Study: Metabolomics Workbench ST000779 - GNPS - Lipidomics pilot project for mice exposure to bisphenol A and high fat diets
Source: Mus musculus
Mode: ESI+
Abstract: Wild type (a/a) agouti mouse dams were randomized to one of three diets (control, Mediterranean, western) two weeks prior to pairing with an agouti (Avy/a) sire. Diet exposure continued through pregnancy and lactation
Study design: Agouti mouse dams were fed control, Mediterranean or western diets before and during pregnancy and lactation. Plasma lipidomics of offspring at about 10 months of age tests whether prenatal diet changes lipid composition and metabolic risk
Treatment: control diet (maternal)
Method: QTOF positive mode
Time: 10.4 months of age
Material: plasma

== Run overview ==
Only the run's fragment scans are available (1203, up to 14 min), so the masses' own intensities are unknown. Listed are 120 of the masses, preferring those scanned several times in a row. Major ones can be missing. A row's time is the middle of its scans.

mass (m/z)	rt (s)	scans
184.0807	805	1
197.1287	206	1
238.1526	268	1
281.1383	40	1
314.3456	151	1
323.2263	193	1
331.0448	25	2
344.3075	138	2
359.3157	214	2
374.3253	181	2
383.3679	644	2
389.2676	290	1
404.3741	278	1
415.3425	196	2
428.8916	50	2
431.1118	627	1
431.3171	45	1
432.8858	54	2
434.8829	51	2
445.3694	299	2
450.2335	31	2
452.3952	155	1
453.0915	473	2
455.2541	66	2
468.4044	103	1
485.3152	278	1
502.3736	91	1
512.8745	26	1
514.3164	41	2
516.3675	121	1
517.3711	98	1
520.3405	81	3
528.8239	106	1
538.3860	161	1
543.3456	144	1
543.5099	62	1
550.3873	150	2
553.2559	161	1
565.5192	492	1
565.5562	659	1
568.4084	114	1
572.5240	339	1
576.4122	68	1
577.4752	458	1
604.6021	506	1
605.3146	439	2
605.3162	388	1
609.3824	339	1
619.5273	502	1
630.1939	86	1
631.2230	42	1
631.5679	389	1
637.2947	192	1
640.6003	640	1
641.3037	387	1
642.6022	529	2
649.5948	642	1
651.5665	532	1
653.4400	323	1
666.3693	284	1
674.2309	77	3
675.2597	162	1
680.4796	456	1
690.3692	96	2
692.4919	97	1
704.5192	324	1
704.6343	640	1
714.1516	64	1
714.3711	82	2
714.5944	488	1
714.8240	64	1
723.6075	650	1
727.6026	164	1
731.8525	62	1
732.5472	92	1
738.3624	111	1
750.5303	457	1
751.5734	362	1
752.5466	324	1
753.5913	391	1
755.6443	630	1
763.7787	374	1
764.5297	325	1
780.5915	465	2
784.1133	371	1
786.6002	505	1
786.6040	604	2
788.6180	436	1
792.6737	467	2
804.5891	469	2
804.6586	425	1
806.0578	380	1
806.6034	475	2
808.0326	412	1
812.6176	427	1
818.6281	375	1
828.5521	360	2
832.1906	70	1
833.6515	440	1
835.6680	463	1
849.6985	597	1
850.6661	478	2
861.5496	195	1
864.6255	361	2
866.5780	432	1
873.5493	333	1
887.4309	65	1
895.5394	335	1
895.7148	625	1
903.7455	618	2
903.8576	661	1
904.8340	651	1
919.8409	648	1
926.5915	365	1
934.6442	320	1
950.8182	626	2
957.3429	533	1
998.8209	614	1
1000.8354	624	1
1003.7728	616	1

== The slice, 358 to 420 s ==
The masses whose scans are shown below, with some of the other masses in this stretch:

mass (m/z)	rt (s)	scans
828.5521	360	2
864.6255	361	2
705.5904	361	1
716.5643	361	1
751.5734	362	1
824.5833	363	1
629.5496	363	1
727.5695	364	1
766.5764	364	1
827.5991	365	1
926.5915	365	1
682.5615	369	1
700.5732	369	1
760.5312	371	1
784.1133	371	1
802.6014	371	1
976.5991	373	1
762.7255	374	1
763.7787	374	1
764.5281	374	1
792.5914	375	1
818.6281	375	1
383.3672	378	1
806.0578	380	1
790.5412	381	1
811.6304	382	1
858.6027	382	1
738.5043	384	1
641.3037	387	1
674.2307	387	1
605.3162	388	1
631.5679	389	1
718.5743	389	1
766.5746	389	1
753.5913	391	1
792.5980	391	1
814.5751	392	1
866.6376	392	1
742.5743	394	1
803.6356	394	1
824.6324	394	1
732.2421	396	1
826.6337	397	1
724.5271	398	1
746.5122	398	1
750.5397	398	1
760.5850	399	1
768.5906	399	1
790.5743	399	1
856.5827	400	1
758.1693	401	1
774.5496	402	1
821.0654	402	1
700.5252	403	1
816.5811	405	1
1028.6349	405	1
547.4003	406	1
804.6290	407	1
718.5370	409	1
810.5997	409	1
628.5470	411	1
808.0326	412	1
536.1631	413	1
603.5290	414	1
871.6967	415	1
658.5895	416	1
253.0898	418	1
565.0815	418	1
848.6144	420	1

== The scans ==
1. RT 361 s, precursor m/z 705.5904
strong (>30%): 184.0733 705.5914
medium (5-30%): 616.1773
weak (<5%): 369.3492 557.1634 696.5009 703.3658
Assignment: sphingomyelin; SM 34:0;O2; C39H81N2O6P; [M+H]+.
Fragment ions: 184.0733 C5H15NO4P+; 705.5914 precursor

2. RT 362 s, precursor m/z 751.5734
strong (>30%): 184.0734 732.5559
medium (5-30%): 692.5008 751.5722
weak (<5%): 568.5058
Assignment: Likely formula C41H81N2O6P ([M+Na]+, ion C41H81N2NaO6P+).
Fragment ions: 692.5008 C38H72NNaO6P+ (C3H9N lost); 751.5722 precursor

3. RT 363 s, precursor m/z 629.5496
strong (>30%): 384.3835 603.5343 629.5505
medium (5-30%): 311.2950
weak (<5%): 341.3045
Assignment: Ranked ion formulas (unconfirmed): C36H73N2O6+ 0.21.

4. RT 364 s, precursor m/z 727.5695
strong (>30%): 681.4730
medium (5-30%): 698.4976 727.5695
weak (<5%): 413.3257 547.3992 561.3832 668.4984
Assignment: Appears at about the same time as scan 1, and the two masses fit one molecule, C39H81N2O6P, as [M+H]+ there and [M+Na]+ here. The ion is then C39H81N2NaO6P+.

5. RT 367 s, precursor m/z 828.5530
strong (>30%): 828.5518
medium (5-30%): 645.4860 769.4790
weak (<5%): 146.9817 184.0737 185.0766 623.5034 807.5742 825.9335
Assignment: Likely formula C46H80NO8P ([M+Na]+, ion C46H80NNaO8P+). Likely class: Glycerophospholipids.
Fragment ions: 769.4790 C43H71NaO8P+ (C3H9N lost); 828.5518 precursor

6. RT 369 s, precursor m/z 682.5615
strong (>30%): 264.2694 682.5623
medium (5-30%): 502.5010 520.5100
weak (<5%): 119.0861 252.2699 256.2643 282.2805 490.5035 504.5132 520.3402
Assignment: Ion formula C40H76NO7+; adduct and structure open. Likely class: Sphingolipids.
Fragment ions: 119.0861 C9H11+; 252.2699 C17H34N+; 264.2694 C18H34N+; 282.2805 C18H36NO+; 502.5010 C34H64NO+; 504.5132 C34H66NO+; 520.5100 C34H66NO2+; 682.5623 precursor

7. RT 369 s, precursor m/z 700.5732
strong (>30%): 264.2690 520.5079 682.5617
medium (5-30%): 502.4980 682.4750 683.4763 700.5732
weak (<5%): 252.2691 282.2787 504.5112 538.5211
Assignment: HexCer 18:1;O2/16:0, C40H77NO8, [M+H]+; hexosylceramide by its class-specific fragments.
Fragment ions: 264.2690 C18H34N+; 502.4980 C34H64NO+; 520.5079 C34H66NO2+; 682.5617 C40H76NO7+ (H2O lost); 700.5732 precursor

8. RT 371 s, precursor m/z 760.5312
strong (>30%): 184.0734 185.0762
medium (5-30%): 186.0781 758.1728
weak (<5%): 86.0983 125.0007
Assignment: ether phosphatidylcholine; PC O-36:8; C44H74NO7P; [M+H]+.
Fragment ions: 184.0734 C5H15NO4P+

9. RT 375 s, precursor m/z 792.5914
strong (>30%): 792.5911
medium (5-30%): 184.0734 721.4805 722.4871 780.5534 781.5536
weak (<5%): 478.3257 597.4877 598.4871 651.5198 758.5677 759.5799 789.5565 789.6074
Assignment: ether phosphatidylcholine; PC O-38:6; C46H82NO7P; [M+H]+.
Fragment ions: 184.0734 C5H15NO4P+; 598.4871 C38H64NO4+; 792.5911 precursor

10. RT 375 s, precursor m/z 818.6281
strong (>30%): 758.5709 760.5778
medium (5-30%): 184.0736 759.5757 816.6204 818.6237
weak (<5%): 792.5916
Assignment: A weak lead: PS O-39:1, C45H88NO9P, [M+H]+.
Fragment ions: 184.0736 C5H15NO4P+; 758.5709 C42H81NO8P+ (C3H8O lost)

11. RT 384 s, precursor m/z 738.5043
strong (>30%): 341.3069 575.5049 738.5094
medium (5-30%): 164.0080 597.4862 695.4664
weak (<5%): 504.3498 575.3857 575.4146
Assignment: Probably PE 34:2, C39H74NO8P, as [M+Na]+. This ion alone may not settle the call.
Fragment ions: 164.0080 C2H8NNaO4P+; 341.3069 C21H41O3+; 597.4862 C37H66NaO4+; 695.4664 C37H69NaO8P+ (C2H5N lost); 738.5094 precursor

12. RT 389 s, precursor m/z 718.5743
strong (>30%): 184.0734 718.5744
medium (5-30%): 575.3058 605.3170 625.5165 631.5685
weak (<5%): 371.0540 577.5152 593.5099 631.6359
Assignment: ether phosphatidylcholine; PC O-32:1; C40H80NO7P; [M+H]+.
Fragment ions: 184.0734 C5H15NO4P+; 625.5165 C34H74O7P+ (C6H7N lost); 718.5744 precursor

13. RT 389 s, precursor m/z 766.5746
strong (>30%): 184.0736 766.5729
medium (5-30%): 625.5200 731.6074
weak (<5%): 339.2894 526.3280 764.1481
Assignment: Level 3: PC O-36:5 | C44H80NO7P | [M+H]+.
Fragment ions: 184.0736 C5H15NO4P+; 766.5729 precursor

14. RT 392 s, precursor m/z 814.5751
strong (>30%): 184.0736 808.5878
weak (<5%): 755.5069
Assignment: Ion formula probably C46H82NNaO7P+. This ion alone may not settle the call.

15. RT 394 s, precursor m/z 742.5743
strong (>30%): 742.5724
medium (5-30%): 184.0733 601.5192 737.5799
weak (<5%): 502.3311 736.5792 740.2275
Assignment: [M+H]+ of PC O-34:3, C42H80NO7P (rule-based lipid annotation).
Fragment ions: 184.0733 C5H15NO4P+; 601.5192 C39H69O4+; 742.5724 precursor

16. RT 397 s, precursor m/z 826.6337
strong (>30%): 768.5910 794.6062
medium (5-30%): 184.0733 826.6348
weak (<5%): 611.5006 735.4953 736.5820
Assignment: Ion formula probably C47H89NO8P+.
Fragment ions: 184.0733 C5H15NO4P+; 768.5910 C44H83NO7P+ (C3H6O lost); 794.6062 C46H85NO7P+ (CH4O lost); 826.6348 precursor

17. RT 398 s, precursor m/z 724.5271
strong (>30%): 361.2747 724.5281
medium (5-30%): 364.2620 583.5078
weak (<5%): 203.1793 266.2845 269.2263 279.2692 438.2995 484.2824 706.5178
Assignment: Ion formula C41H75NO7P+; adduct and structure open. Likely class: Glycerophospholipids.
Fragment ions: 203.1793 C15H23+; 361.2747 C23H37O3+; 364.2620 C18H39NO4P+; 484.2824 C25H43NO6P+; 583.5078 C39H67O3+; 706.5178 C41H73NO6P+ (H2O lost); 724.5281 precursor

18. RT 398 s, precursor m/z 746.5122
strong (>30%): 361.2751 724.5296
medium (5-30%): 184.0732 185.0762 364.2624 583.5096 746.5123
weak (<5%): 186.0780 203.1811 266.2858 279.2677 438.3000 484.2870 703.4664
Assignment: Ion formula C41H74NNaO7P+; adduct and structure open. Likely class: Glycerophospholipids. This ion alone may not settle the call.
Fragment ions: 361.2751 C23H37O3+; 746.5123 precursor

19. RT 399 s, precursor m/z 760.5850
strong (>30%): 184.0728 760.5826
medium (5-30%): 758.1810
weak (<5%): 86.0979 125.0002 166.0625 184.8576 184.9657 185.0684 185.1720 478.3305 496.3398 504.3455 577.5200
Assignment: PC 34:1, C42H82NO8P, [M+H]+; phosphatidylcholine by its class-specific fragments.
Fragment ions: 125.0002 C2H6O4P+; 184.0728 C5H15NO4P+; 496.3398 C24H51NO7P+; 504.3455 C26H51NO6P+; 577.5200 C37H69O4+; 760.5826 precursor

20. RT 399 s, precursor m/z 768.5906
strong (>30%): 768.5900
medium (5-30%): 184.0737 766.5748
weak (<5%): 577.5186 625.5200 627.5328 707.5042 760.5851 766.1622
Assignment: [M+H]+ of PC O-36:4, C44H82NO7P (rule-based lipid annotation).
Fragment ions: 184.0737 C5H15NO4P+; 627.5328 C41H71O4+; 768.5900 precursor

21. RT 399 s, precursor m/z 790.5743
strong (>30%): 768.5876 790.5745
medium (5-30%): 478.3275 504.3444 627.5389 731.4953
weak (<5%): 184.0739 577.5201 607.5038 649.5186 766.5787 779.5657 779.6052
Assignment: Comes out with scan 20, and the two masses fit one molecule, C44H82NO7P, as [M+H]+ there and [M+Na]+ here. So this ion is probably C44H82NNaO7P+.

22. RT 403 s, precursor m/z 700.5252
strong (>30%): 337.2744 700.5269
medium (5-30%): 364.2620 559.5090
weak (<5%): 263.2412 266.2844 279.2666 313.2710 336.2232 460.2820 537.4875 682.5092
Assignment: Ion formula C39H75NO7P+; adduct and structure open. Likely class: Glycerophospholipids.
Fragment ions: 337.2744 C21H37O3+; 364.2620 C18H39NO4P+; 460.2820 C23H43NO6P+; 559.5090 C37H67O3+; 700.5269 precursor

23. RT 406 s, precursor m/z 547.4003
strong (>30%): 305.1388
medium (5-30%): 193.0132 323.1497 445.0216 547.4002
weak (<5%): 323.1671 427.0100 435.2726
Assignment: Likely formula C33H54O6 ([M+H]+, ion C33H55O6+). Likely class: Benzene and substituted derivatives.
Fragment ions: 193.0132 C9H5O5+; 305.1388 C17H21O5+; 323.1497 C17H23O6+; 547.4002 precursor

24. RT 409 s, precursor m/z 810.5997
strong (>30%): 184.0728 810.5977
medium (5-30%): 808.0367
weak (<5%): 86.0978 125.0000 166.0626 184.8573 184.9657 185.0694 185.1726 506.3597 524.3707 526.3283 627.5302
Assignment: PC 38:4, C46H84NO8P, [M+H]+; phosphatidylcholine by its class-specific fragments.
Fragment ions: 184.0728 C5H15NO4P+; 524.3707 C26H55NO7P+; 526.3283 C28H49NO6P+; 810.5977 precursor

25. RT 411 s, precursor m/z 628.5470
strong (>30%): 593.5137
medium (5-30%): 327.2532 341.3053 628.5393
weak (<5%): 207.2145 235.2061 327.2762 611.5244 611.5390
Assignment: Ion formula probably C37H74NO6+.
Fragment ions: 327.2532 C19H35O4+; 341.3053 C21H41O3+; 593.5137 C37H69O5+ (H2O + NH3 lost)

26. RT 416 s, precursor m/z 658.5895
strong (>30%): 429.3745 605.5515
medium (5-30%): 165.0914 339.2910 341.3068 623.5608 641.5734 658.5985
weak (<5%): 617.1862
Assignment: Ranked ion formulas (unconfirmed): C41H76N3O3+ 0.45.

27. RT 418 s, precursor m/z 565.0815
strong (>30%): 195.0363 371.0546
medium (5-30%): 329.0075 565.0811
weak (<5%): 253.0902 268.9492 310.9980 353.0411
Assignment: Ranked ion formulas (unconfirmed): C16H27N2O16P2+ 0.19.

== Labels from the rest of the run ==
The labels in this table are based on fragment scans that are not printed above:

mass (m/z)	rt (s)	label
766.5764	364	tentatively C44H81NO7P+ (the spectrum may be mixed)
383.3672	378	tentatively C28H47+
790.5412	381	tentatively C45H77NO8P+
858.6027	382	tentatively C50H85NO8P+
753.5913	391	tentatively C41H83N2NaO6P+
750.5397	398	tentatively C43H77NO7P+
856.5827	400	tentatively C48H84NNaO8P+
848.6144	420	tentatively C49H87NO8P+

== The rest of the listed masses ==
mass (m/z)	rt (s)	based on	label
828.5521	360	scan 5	probably C46H80NO8P [M+Na]+
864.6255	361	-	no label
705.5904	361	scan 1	SM 34:0;O2, C39H81N2O6P [M+H]+
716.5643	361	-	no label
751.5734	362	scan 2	probably C41H81N2O6P [M+Na]+
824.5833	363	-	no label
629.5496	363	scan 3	no label
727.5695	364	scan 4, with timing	probably [M+Na]+ of the molecule that gives 705.5904 (SM 34:0;O2)
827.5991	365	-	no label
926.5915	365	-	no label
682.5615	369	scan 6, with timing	probably [M+H-H2O]+ of the molecule that gives 700.5732 (HexCer 18:1;O2/16:0)
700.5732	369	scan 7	HexCer 18:1;O2/16:0, C40H77NO8 [M+H]+
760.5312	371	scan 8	PC O-36:8, C44H74NO7P [M+H]+
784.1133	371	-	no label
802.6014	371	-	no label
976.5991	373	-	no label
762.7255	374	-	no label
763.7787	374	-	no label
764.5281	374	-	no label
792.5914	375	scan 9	PC O-38:6, C46H82NO7P [M+H]+
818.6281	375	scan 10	tentatively PS O-39:1, C45H88NO9P [M+H]+
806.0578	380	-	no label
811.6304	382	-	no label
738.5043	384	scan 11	likely PE 34:2, C39H74NO8P [M+Na]+
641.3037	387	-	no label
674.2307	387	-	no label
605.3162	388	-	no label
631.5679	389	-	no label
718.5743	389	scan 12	PC O-32:1, C40H80NO7P [M+H]+
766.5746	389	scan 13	PC O-36:5, C44H80NO7P [M+H]+
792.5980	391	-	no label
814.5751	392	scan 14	tentatively C46H82NNaO7P+
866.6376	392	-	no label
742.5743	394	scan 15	PC O-34:3, C42H80NO7P [M+H]+
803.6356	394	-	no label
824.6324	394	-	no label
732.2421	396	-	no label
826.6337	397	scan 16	tentatively C47H89NO8P+
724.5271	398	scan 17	C41H75NO7P+
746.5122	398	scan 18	probably C41H74NNaO7P+
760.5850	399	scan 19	PC 34:1, C42H82NO8P [M+H]+
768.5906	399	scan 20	PC O-36:4, C44H82NO7P [M+H]+
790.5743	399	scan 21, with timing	probably [M+Na]+ of the molecule that gives 768.5906 (PC O-36:4)
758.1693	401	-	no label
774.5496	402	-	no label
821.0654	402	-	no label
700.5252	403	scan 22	C39H75NO7P+
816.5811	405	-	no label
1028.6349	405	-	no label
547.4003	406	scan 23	probably C33H54O6 [M+H]+
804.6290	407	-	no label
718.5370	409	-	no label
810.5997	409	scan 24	PC 38:4, C46H84NO8P [M+H]+
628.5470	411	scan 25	tentatively C37H74NO6+
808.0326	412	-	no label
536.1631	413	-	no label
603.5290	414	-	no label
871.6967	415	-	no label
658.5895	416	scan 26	no label
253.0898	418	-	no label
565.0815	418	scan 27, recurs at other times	no label (perhaps background, or a peak's tail)

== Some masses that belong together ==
- At 361 s, 2 masses probably come from one molecule, SM 34:0;O2 (C39H81N2O6P): 705.5904 [M+H]+ and 727.5695 [M+Na]+.
- At 369 s, 2 masses probably come from one molecule, HexCer 18:1;O2/16:0 (C40H77NO8): 700.5732 [M+H]+ and 682.5615 [M+H-H2O]+.
- At 399 s, 2 masses probably come from one molecule, PC O-36:4 (C44H82NO7P): 768.5906 [M+H]+ and 790.5743 [M+Na]+.